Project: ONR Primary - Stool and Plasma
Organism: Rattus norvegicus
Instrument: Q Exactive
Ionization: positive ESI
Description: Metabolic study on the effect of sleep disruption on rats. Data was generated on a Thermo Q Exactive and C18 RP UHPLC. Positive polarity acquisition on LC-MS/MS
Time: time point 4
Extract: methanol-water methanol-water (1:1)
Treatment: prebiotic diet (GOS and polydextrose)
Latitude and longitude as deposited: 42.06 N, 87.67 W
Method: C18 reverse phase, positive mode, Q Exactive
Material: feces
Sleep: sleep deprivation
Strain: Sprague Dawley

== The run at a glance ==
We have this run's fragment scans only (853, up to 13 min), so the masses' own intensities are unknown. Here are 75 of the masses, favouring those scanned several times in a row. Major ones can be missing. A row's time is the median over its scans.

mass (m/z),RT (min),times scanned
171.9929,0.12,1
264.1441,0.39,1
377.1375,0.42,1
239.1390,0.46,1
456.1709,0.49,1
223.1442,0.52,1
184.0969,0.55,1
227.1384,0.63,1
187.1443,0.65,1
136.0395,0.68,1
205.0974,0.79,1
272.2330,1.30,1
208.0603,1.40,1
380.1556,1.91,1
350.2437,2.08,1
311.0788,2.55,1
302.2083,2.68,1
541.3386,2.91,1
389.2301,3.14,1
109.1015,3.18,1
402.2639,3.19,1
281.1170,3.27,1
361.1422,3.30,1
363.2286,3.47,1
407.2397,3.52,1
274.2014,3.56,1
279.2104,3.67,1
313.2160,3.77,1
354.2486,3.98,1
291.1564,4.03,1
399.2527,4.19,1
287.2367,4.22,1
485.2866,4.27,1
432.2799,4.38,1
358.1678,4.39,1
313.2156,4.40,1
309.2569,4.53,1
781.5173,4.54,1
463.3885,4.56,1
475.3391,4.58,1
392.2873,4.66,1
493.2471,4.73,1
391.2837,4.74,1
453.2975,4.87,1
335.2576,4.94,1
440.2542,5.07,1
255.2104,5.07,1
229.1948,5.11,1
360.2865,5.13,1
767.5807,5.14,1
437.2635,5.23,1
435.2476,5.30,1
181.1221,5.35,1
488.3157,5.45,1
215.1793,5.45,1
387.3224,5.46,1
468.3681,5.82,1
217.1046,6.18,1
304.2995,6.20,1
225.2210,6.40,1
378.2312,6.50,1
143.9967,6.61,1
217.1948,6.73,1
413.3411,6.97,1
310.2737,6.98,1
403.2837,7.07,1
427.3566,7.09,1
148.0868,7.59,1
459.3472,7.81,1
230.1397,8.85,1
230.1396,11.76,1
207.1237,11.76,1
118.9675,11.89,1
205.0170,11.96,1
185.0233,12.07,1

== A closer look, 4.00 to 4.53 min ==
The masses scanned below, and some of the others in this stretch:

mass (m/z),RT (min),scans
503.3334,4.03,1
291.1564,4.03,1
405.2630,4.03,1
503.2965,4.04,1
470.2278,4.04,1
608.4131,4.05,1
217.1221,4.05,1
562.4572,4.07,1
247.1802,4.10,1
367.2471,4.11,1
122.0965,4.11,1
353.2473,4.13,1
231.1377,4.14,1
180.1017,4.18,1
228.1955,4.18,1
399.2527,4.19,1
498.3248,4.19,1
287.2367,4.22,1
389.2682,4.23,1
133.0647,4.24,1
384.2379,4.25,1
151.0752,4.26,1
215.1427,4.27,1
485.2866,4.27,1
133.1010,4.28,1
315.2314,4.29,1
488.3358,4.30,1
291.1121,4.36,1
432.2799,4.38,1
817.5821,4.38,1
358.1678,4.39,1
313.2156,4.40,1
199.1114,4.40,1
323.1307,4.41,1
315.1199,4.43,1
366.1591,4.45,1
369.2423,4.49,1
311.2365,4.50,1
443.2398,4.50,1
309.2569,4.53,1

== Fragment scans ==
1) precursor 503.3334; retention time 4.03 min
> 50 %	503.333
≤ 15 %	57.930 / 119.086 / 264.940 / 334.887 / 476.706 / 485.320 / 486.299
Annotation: Ion formula probably C28H48NaO6+. A better scan would help confirm this.

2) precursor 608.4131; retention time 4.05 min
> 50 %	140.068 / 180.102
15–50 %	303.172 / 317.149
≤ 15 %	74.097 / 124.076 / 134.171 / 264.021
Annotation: By mass alone: 124.076 C7H10NO+, 74.097 C4H12N+. No confident formula. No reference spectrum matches.

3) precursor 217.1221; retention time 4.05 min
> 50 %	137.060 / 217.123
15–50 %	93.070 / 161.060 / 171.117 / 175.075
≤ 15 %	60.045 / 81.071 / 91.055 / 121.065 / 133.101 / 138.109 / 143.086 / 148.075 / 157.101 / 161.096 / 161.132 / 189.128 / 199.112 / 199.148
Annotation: Composition C14H17O2+; not identified further. Confidence 0.99.
Annotated peaks: 217.123 precursor; 199.112 C14H15O+; 189.128 C13H17O+; 175.075 C11H11O2+; 171.117 C13H15+; 161.132 C12H17+; 161.096 C11H13O+; 161.060 C10H9O2+; 157.101 C12H13+; 143.086 C11H11+; 137.060 C8H9O2+; 133.101 C10H13+; 121.065 C8H9O+; 93.070 C7H9+; 91.055 C7H7+; 81.071 C6H9+

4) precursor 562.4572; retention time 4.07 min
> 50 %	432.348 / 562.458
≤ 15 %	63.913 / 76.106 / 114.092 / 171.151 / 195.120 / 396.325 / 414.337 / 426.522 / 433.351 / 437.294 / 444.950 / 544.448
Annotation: C33H60N3O4+; most likely C33H59N3O4 as [M+H]+. No structure assigned. Confidence 0.97.
Ranked candidates for C33H59N3O4 [M+H]+: CC(=O)NCCCCNCCCNC(=O)CCC(C)C1CCC2C3CCC4CC(O)CCC4(C)C3CC(O)C12C: 18%; CC(=O)NCCCCNCCCNC(=O)CCC(C)C1CCC2C3CC(O)C4CC(O)CCC4(C)C3CCC12C: 15%; N-acetyl-spermidine-CDCA, CC(=O)NCCCCNCCCNC(=O)CCC(C)C1CCC2C3C(O)CC4CC(O)CCC4(C)C3CCC12C: 11%; not listed: 56%
Annotated peaks: 562.458 precursor; 544.448 C33H58N3O3+; 432.348 C27H46NO3+; 414.337 C27H44NO2+; 114.092 C6H12NO+

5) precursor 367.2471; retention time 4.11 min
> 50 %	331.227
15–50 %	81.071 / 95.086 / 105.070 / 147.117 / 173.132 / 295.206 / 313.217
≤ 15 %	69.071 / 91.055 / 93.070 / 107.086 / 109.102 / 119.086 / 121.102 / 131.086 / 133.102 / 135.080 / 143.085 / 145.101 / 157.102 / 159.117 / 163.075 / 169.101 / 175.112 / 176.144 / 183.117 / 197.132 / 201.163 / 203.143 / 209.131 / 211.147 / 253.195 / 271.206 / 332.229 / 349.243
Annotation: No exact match. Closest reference: Ciprostene, CCCCCC(O)C=CC1C(O)CC2(C)CC(=CCCCC(=O)O)CC12 ([M+H]+ 365.2686), shifted by +1.9793 (+O -CH2). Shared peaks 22, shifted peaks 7. That gives C21H34O5 ([M+H]+). The scaffold is a hypothesis.
Annotated peaks: 331.227 C21H31O3+; 313.217 C21H29O2+; 295.206 C21H27O+; 203.143 C14H19O+; 197.132 C15H17+; 183.117 C14H15+; 175.112 C12H15O+; 173.132 C13H17+; 169.101 C13H13+; 163.075 C10H11O2+; 159.117 C12H15+; 157.102 C12H13+; 147.117 C11H15+; 145.101 C11H13+; 143.085 C11H11+; 135.080 C9H11O+; 133.102 C10H13+; 131.086 C10H11+; 121.102 C9H13+; 119.086 C9H11+; 109.102 C8H13+; 107.086 C8H11+; 105.070 C8H9+; 95.086 C7H11+; 93.070 C7H9+; 91.055 C7H7+; 81.071 C6H9+

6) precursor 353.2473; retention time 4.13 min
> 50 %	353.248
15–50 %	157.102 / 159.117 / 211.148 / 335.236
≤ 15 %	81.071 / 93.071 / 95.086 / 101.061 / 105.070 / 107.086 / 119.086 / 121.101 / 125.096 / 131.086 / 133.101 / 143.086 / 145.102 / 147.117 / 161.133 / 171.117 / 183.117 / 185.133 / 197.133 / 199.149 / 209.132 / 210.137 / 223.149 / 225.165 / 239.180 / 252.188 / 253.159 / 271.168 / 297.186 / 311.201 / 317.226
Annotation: Composition C24H33O2+; not identified further. Confidence 0.99. Class: Steroids and steroid derivatives.
Annotated peaks: 353.248 precursor; 317.226 C24H29+; 311.201 C21H27O2+; 297.186 C20H25O2+; 253.159 C18H21O+; 252.188 C19H24+•; 239.180 C18H23+; 225.165 C17H21+; 223.149 C17H19+; 211.148 C16H19+; 209.132 C16H17+; 199.149 C15H19+; 197.133 C15H17+; 185.133 C14H17+; 183.117 C14H15+; 171.117 C13H15+; 161.133 C12H17+; 159.117 C12H15+; 157.102 C12H13+; 147.117 C11H15+; 145.102 C11H13+; 143.086 C11H11+; 133.101 C10H13+; 131.086 C10H11+; 125.096 C8H13O+; 121.101 C9H13+; 119.086 C9H11+; 107.086 C8H11+; 105.070 C8H9+; 101.061 C5H9O2+; 95.086 C7H11+; 93.071 C7H9+; 81.071 C6H9+

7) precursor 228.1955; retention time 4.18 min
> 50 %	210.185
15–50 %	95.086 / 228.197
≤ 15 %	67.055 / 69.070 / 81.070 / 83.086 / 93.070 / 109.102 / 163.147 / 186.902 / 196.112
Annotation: C13H26NO2+; most likely C13H25NO2 as [M+H]+. No structure assigned. Confidence 0.86.
Ranked candidates for C13H25NO2 [M+H]+: 13-aminotridec-8-enoic acid, NCCCCC=CCCCCCCC(=O)O: 41%; not listed: 59%
Annotated peaks: 228.197 precursor; 210.185 C13H24NO+; 109.102 C8H13+; 95.086 C7H11+; 93.070 C7H9+; 83.086 C6H11+; 81.070 C6H9+; 69.070 C5H9+; 67.055 C5H7+

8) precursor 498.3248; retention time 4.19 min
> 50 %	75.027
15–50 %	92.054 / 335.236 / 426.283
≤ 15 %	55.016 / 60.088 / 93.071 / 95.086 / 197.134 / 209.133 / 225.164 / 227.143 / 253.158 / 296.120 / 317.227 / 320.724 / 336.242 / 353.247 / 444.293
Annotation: C27H48NO5S+; most likely C27H47NO5S as [M+H]+. No structure assigned. Confidence 0.95. Class: Steroids and steroid derivatives.
Ranked candidates for C27H47NO5S [M+H]+: CSCCNC(=O)CCC(C)C1CCC2C3C(O)C(O)C4CC(O)CCC4(C)C3CC(O)C12C (in silico): 14%; CSCCNC(=O)CCC(C)C1CCC2C3C(O)CC4(O)CC(O)CCC4(C)C3CC(O)C12C (in silico): 3%; not listed: 83%
Annotated peaks: 444.293 C27H42NO2S+; 426.283 C27H40NOS+; 335.236 C24H31O+; 317.227 C24H29+; 227.143 C16H19O+; 225.164 C17H21+; 209.133 C16H17+; 197.134 C15H17+; 95.086 C7H11+; 93.071 C7H9+; 92.054 C3H10NS+; 75.027 C3H7S+

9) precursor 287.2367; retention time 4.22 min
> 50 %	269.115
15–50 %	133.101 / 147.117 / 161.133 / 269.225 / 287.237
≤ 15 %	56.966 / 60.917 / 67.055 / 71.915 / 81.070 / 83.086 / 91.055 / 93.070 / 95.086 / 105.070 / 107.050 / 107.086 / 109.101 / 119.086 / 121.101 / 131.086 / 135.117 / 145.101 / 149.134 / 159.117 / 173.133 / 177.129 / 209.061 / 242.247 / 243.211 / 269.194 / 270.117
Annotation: Composition C20H31O+; not identified further. Confidence 1.00.
Annotated peaks: 287.237 precursor; 243.211 C18H27+; 177.129 C12H17O+; 173.133 C13H17+; 161.133 C12H17+; 159.117 C12H15+; 147.117 C11H15+; 145.101 C11H13+; 135.117 C10H15+; 133.101 C10H13+; 131.086 C10H11+; 121.101 C9H13+; 119.086 C9H11+; 109.101 C8H13+; 107.086 C8H11+; 107.050 C7H7O+; 105.070 C8H9+; 95.086 C7H11+; 93.070 C7H9+; 91.055 C7H7+; 83.086 C6H11+; 81.070 C6H9+; 67.055 C5H7+

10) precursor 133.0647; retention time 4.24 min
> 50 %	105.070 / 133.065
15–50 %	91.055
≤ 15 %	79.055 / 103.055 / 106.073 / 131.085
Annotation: Composition C9H9O+; not identified further. Confidence 1.00.
Annotated peaks: 133.065 precursor; 105.070 C8H9+; 103.055 C8H7+; 91.055 C7H7+; 79.055 C6H7+

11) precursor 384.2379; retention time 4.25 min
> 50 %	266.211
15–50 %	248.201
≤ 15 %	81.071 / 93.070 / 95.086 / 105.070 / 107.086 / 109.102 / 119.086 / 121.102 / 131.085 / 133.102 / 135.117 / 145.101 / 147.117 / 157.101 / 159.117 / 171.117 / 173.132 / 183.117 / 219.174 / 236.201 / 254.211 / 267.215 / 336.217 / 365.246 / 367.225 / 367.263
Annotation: Ion formula probably C20H34NO6+. Confidence 0.76.
Annotated peaks: 336.217 C19H30NO4+; 266.211 C16H28NO2+; 254.211 C15H28NO2+; 248.201 C16H26NO+; 236.201 C15H26NO+; 219.174 C15H23O+; 183.117 C14H15+; 173.132 C13H17+; 171.117 C13H15+; 159.117 C12H15+; 157.101 C12H13+; 147.117 C11H15+; 145.101 C11H13+; 135.117 C10H15+; 133.102 C10H13+; 131.085 C10H11+; 121.102 C9H13+; 119.086 C9H11+; 109.102 C8H13+; 107.086 C8H11+; 105.070 C8H9+; 95.086 C7H11+; 93.070 C7H9+; 81.071 C6H9+

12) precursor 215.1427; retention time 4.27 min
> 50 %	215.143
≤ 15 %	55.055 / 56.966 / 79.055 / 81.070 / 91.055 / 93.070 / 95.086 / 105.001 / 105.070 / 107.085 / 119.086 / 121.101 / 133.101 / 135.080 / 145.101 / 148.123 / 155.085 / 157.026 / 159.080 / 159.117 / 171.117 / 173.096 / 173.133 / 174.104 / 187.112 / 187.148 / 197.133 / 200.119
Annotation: Composition C15H19O+; not identified further. Confidence 1.00.
Annotated peaks: 215.143 precursor; 200.119 C14H16O+•; 197.133 C15H17+; 187.148 C14H19+; 187.112 C13H15O+; 174.104 C12H14O+•; 173.133 C13H17+; 173.096 C12H13O+; 171.117 C13H15+; 159.117 C12H15+; 159.080 C11H11O+; 155.085 C12H11+; 145.101 C11H13+; 135.080 C9H11O+; 133.101 C10H13+; 121.101 C9H13+; 119.086 C9H11+; 107.085 C8H11+; 105.070 C8H9+; 95.086 C7H11+; 93.070 C7H9+; 91.055 C7H7+; 81.070 C6H9+; 79.055 C6H7+; 55.055 C4H7+

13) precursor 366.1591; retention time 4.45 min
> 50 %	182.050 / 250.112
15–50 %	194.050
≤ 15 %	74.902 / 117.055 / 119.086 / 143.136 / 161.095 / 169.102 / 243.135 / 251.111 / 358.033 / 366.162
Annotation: C16H24N5O3S+; most likely C16H23N5O3S as [M+H]+. No structure assigned. Confidence 0.93.
Ranked candidates for C16H23N5O3S [M+H]+: CSc1nc(NCC=C(C)C)c2ncn(C3CC(O)C(CO)O3)c2n1 (in silico): 19%; not listed: 81%
Annotated peaks: 366.162 precursor; 250.112 C11H16N5S+; 194.050 C7H8N5S+; 182.050 C6H8N5S+; 169.102 C13H13+; 119.086 C9H11+; 117.055 C5H9O3+

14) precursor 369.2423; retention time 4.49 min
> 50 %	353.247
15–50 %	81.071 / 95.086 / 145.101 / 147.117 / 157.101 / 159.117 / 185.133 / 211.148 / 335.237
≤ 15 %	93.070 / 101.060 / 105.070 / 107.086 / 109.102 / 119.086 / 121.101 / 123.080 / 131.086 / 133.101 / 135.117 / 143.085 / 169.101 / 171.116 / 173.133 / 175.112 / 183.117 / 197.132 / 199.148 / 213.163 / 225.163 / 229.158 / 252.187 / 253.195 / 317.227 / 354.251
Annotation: Level 3: related to the [M+H-H2O]+ ion of a known compound, CC(C=CC(=O)O)C1CCC2C3C(=O)CC4CC(O)CCC4(C)C3CCC12C, with -H2 (-2.0157 Da). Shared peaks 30, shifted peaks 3. That gives C24H33O3+. The link is tentative.
Annotated peaks: 253.195 C19H25+; 225.163 C17H21+; 213.163 C16H21+; 211.148 C16H19+; 199.148 C15H19+; 197.132 C15H17+; 185.133 C14H17+; 183.117 C14H15+; 175.112 C12H15O+; 173.133 C13H17+; 171.116 C13H15+; 169.101 C13H13+; 159.117 C12H15+; 157.101 C12H13+; 147.117 C11H15+; 145.101 C11H13+; 143.085 C11H11+; 135.117 C10H15+; 133.101 C10H13+; 131.086 C10H11+; 119.086 C9H11+; 109.102 C8H13+; 107.086 C8H11+; 105.070 C8H9+

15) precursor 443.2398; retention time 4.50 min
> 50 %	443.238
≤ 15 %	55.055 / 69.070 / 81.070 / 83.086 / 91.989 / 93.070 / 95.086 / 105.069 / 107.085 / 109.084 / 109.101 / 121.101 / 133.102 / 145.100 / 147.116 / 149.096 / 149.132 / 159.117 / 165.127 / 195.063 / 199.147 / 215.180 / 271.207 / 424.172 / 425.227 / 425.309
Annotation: By mass alone: 165.127 C11H17O+, 159.117 C12H15+, 121.101 C9H13+, 109.101 C8H13+, 107.085 C8H11+, 95.086 C7H11+, 93.070 C7H9+, 83.086 C6H11+, 81.070 C6H9+, 69.070 C5H9+. No confident formula. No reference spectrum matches.

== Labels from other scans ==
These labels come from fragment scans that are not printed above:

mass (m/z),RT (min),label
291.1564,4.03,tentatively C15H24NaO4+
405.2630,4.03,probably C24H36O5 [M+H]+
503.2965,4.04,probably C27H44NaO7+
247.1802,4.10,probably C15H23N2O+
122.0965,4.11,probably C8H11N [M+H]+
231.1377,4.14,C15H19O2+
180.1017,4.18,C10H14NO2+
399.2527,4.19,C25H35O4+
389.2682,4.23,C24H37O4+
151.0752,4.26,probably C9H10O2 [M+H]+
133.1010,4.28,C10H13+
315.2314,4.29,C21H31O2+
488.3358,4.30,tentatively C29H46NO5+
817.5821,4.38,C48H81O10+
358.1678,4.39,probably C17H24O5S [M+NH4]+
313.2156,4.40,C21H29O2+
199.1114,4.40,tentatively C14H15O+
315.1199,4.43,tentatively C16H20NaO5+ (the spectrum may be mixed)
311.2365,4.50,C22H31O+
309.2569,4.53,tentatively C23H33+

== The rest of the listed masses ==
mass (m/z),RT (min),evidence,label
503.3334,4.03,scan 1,tentatively C28H48NaO6+
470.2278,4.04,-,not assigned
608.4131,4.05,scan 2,not assigned
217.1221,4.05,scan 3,C14H17O2+
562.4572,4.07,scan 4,probably C33H59N3O4 [M+H]+
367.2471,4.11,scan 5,probably C21H34O5 [M+H]+
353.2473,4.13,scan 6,C24H33O2+
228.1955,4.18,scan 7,probably C13H25NO2 [M+H]+
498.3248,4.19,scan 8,probably C27H47NO5S [M+H]+
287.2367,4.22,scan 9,C20H31O+
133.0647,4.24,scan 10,C9H9O+
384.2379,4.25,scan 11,tentatively C20H34NO6+
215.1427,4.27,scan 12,C15H19O+
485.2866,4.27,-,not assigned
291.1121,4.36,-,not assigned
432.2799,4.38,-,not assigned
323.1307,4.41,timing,probably [M+H-H2O]+ of the molecule that gives 358.1678 (C17H24O5S)
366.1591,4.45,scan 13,probably C16H23N5O3S [M+H]+
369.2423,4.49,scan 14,C24H33O3+
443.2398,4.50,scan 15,not assigned

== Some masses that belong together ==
- At 4.39 min, 2 masses probably come from one molecule, C17H24O5S: 358.1678 [M+NH4]+ and 323.1307 [M+H-H2O]+.